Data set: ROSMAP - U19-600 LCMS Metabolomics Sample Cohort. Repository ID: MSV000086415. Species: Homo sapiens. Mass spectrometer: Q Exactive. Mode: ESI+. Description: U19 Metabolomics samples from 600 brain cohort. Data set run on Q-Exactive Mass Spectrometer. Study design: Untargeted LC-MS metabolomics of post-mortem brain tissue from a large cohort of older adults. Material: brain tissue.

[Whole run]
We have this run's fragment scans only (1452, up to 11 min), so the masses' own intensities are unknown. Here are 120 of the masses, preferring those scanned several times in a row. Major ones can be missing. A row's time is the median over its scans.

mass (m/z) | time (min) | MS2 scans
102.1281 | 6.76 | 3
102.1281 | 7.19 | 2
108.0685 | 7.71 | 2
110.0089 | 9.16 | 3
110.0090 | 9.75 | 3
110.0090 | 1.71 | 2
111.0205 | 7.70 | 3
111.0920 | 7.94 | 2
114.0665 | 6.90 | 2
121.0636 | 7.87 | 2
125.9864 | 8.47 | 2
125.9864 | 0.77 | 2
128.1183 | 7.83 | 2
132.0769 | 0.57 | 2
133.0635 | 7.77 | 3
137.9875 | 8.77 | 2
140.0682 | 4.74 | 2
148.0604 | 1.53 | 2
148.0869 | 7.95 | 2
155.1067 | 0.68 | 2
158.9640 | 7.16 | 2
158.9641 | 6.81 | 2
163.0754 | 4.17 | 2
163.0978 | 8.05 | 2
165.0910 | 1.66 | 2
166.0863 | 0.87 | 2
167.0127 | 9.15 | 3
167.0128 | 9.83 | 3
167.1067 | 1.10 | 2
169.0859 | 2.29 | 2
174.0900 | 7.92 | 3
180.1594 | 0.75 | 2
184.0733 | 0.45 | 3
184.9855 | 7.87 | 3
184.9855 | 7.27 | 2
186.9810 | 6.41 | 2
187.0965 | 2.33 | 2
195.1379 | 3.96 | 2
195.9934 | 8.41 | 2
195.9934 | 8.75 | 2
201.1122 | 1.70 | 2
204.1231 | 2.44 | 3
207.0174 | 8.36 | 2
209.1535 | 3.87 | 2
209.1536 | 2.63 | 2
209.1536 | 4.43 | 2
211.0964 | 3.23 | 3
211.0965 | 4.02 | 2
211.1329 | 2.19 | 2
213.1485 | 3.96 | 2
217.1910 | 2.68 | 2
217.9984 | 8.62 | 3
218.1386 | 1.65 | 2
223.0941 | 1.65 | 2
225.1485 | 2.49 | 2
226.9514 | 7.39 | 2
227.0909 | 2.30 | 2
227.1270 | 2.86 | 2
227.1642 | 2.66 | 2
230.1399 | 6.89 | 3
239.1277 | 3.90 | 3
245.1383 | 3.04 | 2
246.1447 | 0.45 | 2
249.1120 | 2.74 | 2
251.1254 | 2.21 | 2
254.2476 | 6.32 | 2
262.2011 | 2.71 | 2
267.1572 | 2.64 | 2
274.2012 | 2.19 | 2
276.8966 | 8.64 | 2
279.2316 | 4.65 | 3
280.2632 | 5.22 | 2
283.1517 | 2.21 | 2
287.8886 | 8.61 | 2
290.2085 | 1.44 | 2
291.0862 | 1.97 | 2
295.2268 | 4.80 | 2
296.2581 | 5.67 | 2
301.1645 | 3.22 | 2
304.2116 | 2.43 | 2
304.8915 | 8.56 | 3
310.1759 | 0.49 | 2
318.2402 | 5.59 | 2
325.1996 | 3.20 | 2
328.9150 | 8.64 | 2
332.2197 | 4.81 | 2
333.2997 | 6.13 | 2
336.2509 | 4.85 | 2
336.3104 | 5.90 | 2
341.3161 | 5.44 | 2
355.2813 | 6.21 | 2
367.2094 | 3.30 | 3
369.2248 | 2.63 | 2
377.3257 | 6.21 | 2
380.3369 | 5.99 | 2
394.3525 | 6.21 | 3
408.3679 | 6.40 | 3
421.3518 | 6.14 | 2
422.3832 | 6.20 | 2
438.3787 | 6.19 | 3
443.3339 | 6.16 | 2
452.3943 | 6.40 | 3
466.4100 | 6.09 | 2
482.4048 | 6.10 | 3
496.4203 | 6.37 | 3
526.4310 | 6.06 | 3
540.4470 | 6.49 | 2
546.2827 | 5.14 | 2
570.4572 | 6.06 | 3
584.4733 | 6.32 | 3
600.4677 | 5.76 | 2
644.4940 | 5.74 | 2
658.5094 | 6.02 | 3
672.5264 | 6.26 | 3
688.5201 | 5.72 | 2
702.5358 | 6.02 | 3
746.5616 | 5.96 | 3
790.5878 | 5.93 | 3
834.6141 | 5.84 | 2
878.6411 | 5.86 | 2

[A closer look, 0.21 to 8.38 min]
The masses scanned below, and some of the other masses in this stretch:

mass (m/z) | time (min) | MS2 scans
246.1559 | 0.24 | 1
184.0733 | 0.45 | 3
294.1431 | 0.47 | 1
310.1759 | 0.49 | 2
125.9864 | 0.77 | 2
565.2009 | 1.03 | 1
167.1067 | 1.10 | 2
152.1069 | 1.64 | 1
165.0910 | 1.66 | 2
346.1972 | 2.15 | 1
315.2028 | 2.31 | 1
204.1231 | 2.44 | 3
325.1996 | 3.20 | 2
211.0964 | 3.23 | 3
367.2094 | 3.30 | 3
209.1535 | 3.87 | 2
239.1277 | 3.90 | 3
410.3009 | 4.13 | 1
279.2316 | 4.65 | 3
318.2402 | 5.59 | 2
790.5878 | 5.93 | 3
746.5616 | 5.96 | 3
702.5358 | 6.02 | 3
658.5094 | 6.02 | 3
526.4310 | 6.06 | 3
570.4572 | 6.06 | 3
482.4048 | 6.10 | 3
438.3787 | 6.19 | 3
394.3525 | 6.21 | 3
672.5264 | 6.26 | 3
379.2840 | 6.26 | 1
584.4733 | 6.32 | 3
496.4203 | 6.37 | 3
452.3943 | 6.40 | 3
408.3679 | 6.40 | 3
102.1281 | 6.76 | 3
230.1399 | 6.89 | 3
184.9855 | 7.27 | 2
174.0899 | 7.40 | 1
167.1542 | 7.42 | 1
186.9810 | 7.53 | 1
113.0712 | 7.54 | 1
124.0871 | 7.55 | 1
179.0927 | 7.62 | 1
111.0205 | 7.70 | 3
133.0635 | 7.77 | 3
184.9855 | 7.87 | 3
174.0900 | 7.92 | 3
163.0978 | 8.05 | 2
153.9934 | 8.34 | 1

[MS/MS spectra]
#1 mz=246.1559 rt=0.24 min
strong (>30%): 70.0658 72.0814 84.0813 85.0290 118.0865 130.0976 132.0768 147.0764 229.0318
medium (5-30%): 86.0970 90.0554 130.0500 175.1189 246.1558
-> Best ion formula, uncertain: C9H20N5O3+. Class: Carboxylic acids and derivatives.
Candidates for C9H19N5O3 [M+H]+, with the chance of each: alanylarginine, CC(N)C(=O)NC(CCCN=C(N)N)C(=O)O: 0.32; Arginylalanine, CC(NC(=O)C(N)CCCNC(=N)N)C(=O)O: 0.11; none of these: 0.57
Fragment ions: 70.0658 = C4H8N+; 72.0814 = C4H10N+; 84.0813 = C5H10N+; 85.0290 = C4H5O2+; 86.0970 = C5H12N+; 90.0554 = C3H8NO2+; 118.0865 = C5H12NO2+; 130.0500 = C5H8NO3+; 130.0976 = C5H12N3O+; 132.0768 = C4H10N3O2+; 147.0764 = C5H11N2O3+ loss of C4H9N3; 175.1189 = C6H15N4O2+ loss of C3H5NO; 246.1558 = C9H20N5O3+ (precursor)

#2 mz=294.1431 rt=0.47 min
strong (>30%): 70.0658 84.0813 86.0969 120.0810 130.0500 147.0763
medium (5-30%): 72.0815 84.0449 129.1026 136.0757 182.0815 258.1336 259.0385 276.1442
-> By mass alone: 147.0763 C5H11N2O3+, 136.0757 C8H10NO+, 130.0500 C5H8NO3+, 129.1026 C6H13N2O+, 120.0810 C8H10N+, 86.0969 C5H12N+, 84.0813 C5H10N+, 84.0449 C4H6NO+. No confident formula. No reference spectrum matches.

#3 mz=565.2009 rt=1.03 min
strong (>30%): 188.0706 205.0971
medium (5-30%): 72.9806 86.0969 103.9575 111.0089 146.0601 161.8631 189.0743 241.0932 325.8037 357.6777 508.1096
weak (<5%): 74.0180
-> By mass alone: 146.0601 C9H8NO+, 86.0969 C5H12N+. No confident formula. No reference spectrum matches.

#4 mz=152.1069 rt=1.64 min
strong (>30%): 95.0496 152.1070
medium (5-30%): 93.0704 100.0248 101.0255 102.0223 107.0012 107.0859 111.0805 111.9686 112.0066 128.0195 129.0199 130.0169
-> The ion is C9H14NO+.

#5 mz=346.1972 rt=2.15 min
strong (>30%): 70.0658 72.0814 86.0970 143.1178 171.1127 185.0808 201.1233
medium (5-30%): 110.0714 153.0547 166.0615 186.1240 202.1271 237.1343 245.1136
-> Best ion formula, uncertain: C15H28N3O6+.
Candidates for C15H27N3O6 [M+H]+, with the chance of each: Leu-Asp-Val, CC(C)CC(N)C(=O)NC(CC(=O)O)C(=O)NC(C(=O)O)C(C)C: 0.14; Asp-Leu-Val, CC(C)CC(NC(=O)C(N)CC(=O)O)C(=O)NC(C(=O)O)C(C)C: 0.11; Asp-Ile-Val, CCC(C)C(NC(=O)C(N)CC(=O)O)C(=O)NC(C(=O)O)C(C)C: 0.06; Ile-Asp-Val, CCC(C)C(N)C(=O)NC(CC(=O)O)C(=O)NC(C(=O)O)C(C)C: 0.03; none of these: 0.66
Fragment ions: 70.0658 = C4H8N+; 72.0814 = C4H10N+; 86.0970 = C5H12N+; 110.0714 = C5H8N3+; 143.1178 = C7H15N2O+; 153.0547 = C8H9O3+; 166.0615 = C7H8N3O2+; 171.1127 = C8H15N2O2+; 185.0808 = C9H13O4+; 186.1240 = C8H16N3O2+; 201.1233 = C9H17N2O3+; 237.1343 = C10H21O6+; 245.1136 = C10H17N2O5+

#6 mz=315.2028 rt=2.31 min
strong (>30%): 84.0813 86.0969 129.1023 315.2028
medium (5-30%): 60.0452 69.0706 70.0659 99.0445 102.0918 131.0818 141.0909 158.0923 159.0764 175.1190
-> Likely formula C14H26N4O4 ([M+H]+, ion C14H27N4O4+). Class: Carboxylic acids and derivatives. A better scan would help confirm this.
Candidates for C14H26N4O4 [M+H]+, with the chance of each: CCCCC(=O)CCC(=O)NC(CCCNC(=N)N)C(=O)O (in silico): 0.16; none of these: 0.84
Fragment ions: 60.0452 = C2H6NO+; 69.0706 = C5H9+; 70.0659 = C4H8N+; 84.0813 = C5H10N+; 86.0969 = C5H12N+; 99.0445 = C5H7O2+; 102.0918 = C5H12NO+; 129.1023 = C6H13N2O+; 131.0818 = C5H11N2O2+; 141.0909 = C8H13O2+; 158.0923 = C6H12N3O2+; 159.0764 = C6H11N2O3+; 175.1190 = C6H15N4O2+; 315.2028 = C14H27N4O4+ (precursor)

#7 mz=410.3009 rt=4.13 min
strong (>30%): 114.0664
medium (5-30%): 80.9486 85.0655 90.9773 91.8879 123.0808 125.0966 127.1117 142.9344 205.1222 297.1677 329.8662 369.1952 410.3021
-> By mass alone: 127.1117 C8H15O+, 125.0966 C8H13O+, 123.0808 C8H11O+, 114.0664 C4H8N3O+. Tentative formulas, best first: C22H40N3O4+ 0.31. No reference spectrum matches.

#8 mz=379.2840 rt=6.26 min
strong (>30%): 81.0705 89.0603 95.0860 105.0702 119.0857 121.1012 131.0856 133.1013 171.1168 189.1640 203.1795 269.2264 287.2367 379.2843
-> Likely formula C23H38O4 ([M+H]+, ion C23H39O4+). Class: Glycerolipids. A better scan would help confirm this.
Fragment ions: 81.0705 = C6H9+; 95.0860 = C7H11+; 105.0702 = C8H9+; 119.0857 = C9H11+; 121.1012 = C9H13+; 131.0856 = C10H11+; 133.1013 = C10H13+; 171.1168 = C13H15+; 189.1640 = C14H21+; 203.1795 = C15H23+; 269.2264 = C20H29+; 287.2367 = C20H31O+ loss of C3H8O3; 379.2843 = C23H39O4+ (precursor)

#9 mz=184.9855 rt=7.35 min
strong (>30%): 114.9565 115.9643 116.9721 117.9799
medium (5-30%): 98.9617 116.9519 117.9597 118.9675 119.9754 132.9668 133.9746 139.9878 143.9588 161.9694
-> Reads as inorganic or metal-containing ion. A better scan would help confirm this.

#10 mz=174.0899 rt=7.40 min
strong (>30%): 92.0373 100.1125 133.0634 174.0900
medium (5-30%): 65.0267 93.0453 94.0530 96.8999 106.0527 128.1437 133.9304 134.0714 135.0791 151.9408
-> By mass alone: 134.0714 C7H8N3+. No confident formula. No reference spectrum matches.

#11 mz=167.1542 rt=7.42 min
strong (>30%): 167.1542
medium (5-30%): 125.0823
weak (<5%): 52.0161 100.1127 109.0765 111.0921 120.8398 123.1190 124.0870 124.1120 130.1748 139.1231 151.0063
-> Best ion formula, uncertain: C10H19N2+. A better scan would help confirm this.

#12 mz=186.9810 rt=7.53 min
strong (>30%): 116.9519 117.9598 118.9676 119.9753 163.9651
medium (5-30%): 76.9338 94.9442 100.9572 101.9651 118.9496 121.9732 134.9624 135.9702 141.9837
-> Reads as inorganic or metal-containing ion.

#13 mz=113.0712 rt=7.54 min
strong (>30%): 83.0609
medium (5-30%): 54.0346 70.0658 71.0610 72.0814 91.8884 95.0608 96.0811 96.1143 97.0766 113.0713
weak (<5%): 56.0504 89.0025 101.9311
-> Likely formula C5H8N2O ([M+H]+, ion C5H9N2O+).
Fragment ions: 54.0346 = C3H4N+ loss of C2H5NO; 56.0504 = C3H6N+ loss of C2H3NO; 70.0658 = C4H8N+ loss of HNCO; 71.0610 = C3H7N2+ loss of C2H2O; 83.0609 = C4H7N2+ loss of CH2O; 95.0608 = C5H7N2+ loss of H2O; 113.0713 = C5H9N2O+ (precursor)

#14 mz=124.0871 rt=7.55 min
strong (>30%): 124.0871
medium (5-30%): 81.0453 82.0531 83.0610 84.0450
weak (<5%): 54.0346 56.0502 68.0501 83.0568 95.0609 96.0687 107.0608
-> The ion is C6H10N3+.
Fragment ions: 54.0346 = C3H4N+ loss of C3H6N2; 56.0502 = C3H6N+ loss of C3H4N2; 68.0501 = C4H6N+ loss of C2H4N2; 81.0453 = C4H5N2+ loss of C2H5N; 83.0610 = C4H7N2+ loss of C2H3N; 95.0609 = C5H7N2+ loss of CH3N; 107.0608 = C6H7N2+ loss of NH3; 124.0871 = C6H10N3+ (precursor)

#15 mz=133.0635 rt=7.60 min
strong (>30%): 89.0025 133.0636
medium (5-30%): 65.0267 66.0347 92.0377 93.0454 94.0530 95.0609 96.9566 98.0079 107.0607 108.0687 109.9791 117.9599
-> By mass alone: 95.0609 C5H7N2+. No confident formula. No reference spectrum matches.

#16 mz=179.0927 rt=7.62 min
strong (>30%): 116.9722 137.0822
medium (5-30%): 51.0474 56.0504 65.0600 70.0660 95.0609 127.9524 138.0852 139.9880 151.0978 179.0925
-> Likely formula C8H10N4O ([M+H]+, ion C8H11N4O+). A better scan would help confirm this.
Fragment ions: 56.0504 = C3H6N+; 70.0660 = C4H8N+; 95.0609 = C5H7N2+ loss of C3H4N2O; 137.0822 = C6H9N4+ loss of C2H2O; 151.0978 = C7H11N4+ loss of CO; 179.0925 = C8H11N4O+ (precursor)

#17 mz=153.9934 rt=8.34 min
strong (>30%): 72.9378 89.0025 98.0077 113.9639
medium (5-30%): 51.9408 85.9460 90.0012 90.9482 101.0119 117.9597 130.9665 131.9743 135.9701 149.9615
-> Reads as inorganic or metal-containing ion.

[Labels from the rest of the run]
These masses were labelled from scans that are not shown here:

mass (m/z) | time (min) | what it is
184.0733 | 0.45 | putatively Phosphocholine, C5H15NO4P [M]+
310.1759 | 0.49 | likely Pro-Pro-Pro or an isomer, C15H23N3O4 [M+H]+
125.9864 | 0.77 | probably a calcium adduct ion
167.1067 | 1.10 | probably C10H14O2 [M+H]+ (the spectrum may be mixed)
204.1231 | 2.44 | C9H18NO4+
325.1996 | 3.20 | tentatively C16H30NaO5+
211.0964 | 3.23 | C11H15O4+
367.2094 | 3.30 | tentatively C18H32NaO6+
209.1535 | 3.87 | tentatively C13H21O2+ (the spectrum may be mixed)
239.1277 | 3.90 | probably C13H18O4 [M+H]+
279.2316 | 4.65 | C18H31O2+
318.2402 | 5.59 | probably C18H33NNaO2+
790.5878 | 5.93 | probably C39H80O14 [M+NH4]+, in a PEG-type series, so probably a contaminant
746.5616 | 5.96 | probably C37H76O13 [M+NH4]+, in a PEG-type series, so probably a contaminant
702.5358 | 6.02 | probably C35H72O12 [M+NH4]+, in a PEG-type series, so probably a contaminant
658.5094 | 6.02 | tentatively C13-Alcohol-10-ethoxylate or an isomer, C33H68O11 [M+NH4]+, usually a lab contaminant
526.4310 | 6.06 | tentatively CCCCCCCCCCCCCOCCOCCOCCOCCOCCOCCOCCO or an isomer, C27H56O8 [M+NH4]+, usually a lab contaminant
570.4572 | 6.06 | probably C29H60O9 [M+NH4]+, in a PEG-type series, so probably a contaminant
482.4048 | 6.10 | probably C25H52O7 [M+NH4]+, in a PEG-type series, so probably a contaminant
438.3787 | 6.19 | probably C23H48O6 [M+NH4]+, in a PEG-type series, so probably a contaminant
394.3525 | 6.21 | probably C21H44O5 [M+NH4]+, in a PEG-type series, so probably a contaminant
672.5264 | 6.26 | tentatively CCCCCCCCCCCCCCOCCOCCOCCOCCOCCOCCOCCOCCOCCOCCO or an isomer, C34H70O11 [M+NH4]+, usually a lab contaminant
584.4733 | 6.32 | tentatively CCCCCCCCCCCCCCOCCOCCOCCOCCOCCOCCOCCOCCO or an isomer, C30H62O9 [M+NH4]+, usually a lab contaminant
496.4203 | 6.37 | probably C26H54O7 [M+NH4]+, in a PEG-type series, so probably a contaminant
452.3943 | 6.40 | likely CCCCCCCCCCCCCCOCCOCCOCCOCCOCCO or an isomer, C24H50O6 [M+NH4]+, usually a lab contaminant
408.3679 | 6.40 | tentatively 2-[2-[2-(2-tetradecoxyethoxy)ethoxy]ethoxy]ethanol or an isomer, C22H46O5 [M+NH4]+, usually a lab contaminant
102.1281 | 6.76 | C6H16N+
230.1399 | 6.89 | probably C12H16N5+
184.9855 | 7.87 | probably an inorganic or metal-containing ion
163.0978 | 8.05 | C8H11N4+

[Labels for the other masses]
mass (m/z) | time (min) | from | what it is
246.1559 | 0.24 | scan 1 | tentatively C9H20N5O3+
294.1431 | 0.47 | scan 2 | no label
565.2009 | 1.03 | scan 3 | no label
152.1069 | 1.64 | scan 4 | probably C9H14NO+
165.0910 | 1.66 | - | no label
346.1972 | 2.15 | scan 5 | tentatively C15H28N3O6+
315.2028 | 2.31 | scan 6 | probably C14H26N4O4 [M+H]+
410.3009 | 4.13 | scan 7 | no label
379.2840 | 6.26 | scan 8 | probably C23H38O4 [M+H]+
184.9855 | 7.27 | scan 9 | probably an inorganic or metal-containing ion
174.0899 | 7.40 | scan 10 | no label
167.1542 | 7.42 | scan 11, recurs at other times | tentatively C10H19N2+ (perhaps background, or a peak's tail)
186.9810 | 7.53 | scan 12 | probably an inorganic or metal-containing ion
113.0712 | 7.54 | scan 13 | probably C5H8N2O [M+H]+
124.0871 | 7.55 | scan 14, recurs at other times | C6H10N3+ (perhaps background, or a peak's tail)
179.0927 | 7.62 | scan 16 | probably C8H10N4O [M+H]+
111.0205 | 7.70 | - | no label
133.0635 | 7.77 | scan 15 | no label
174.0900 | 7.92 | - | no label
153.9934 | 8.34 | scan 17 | probably an inorganic or metal-containing ion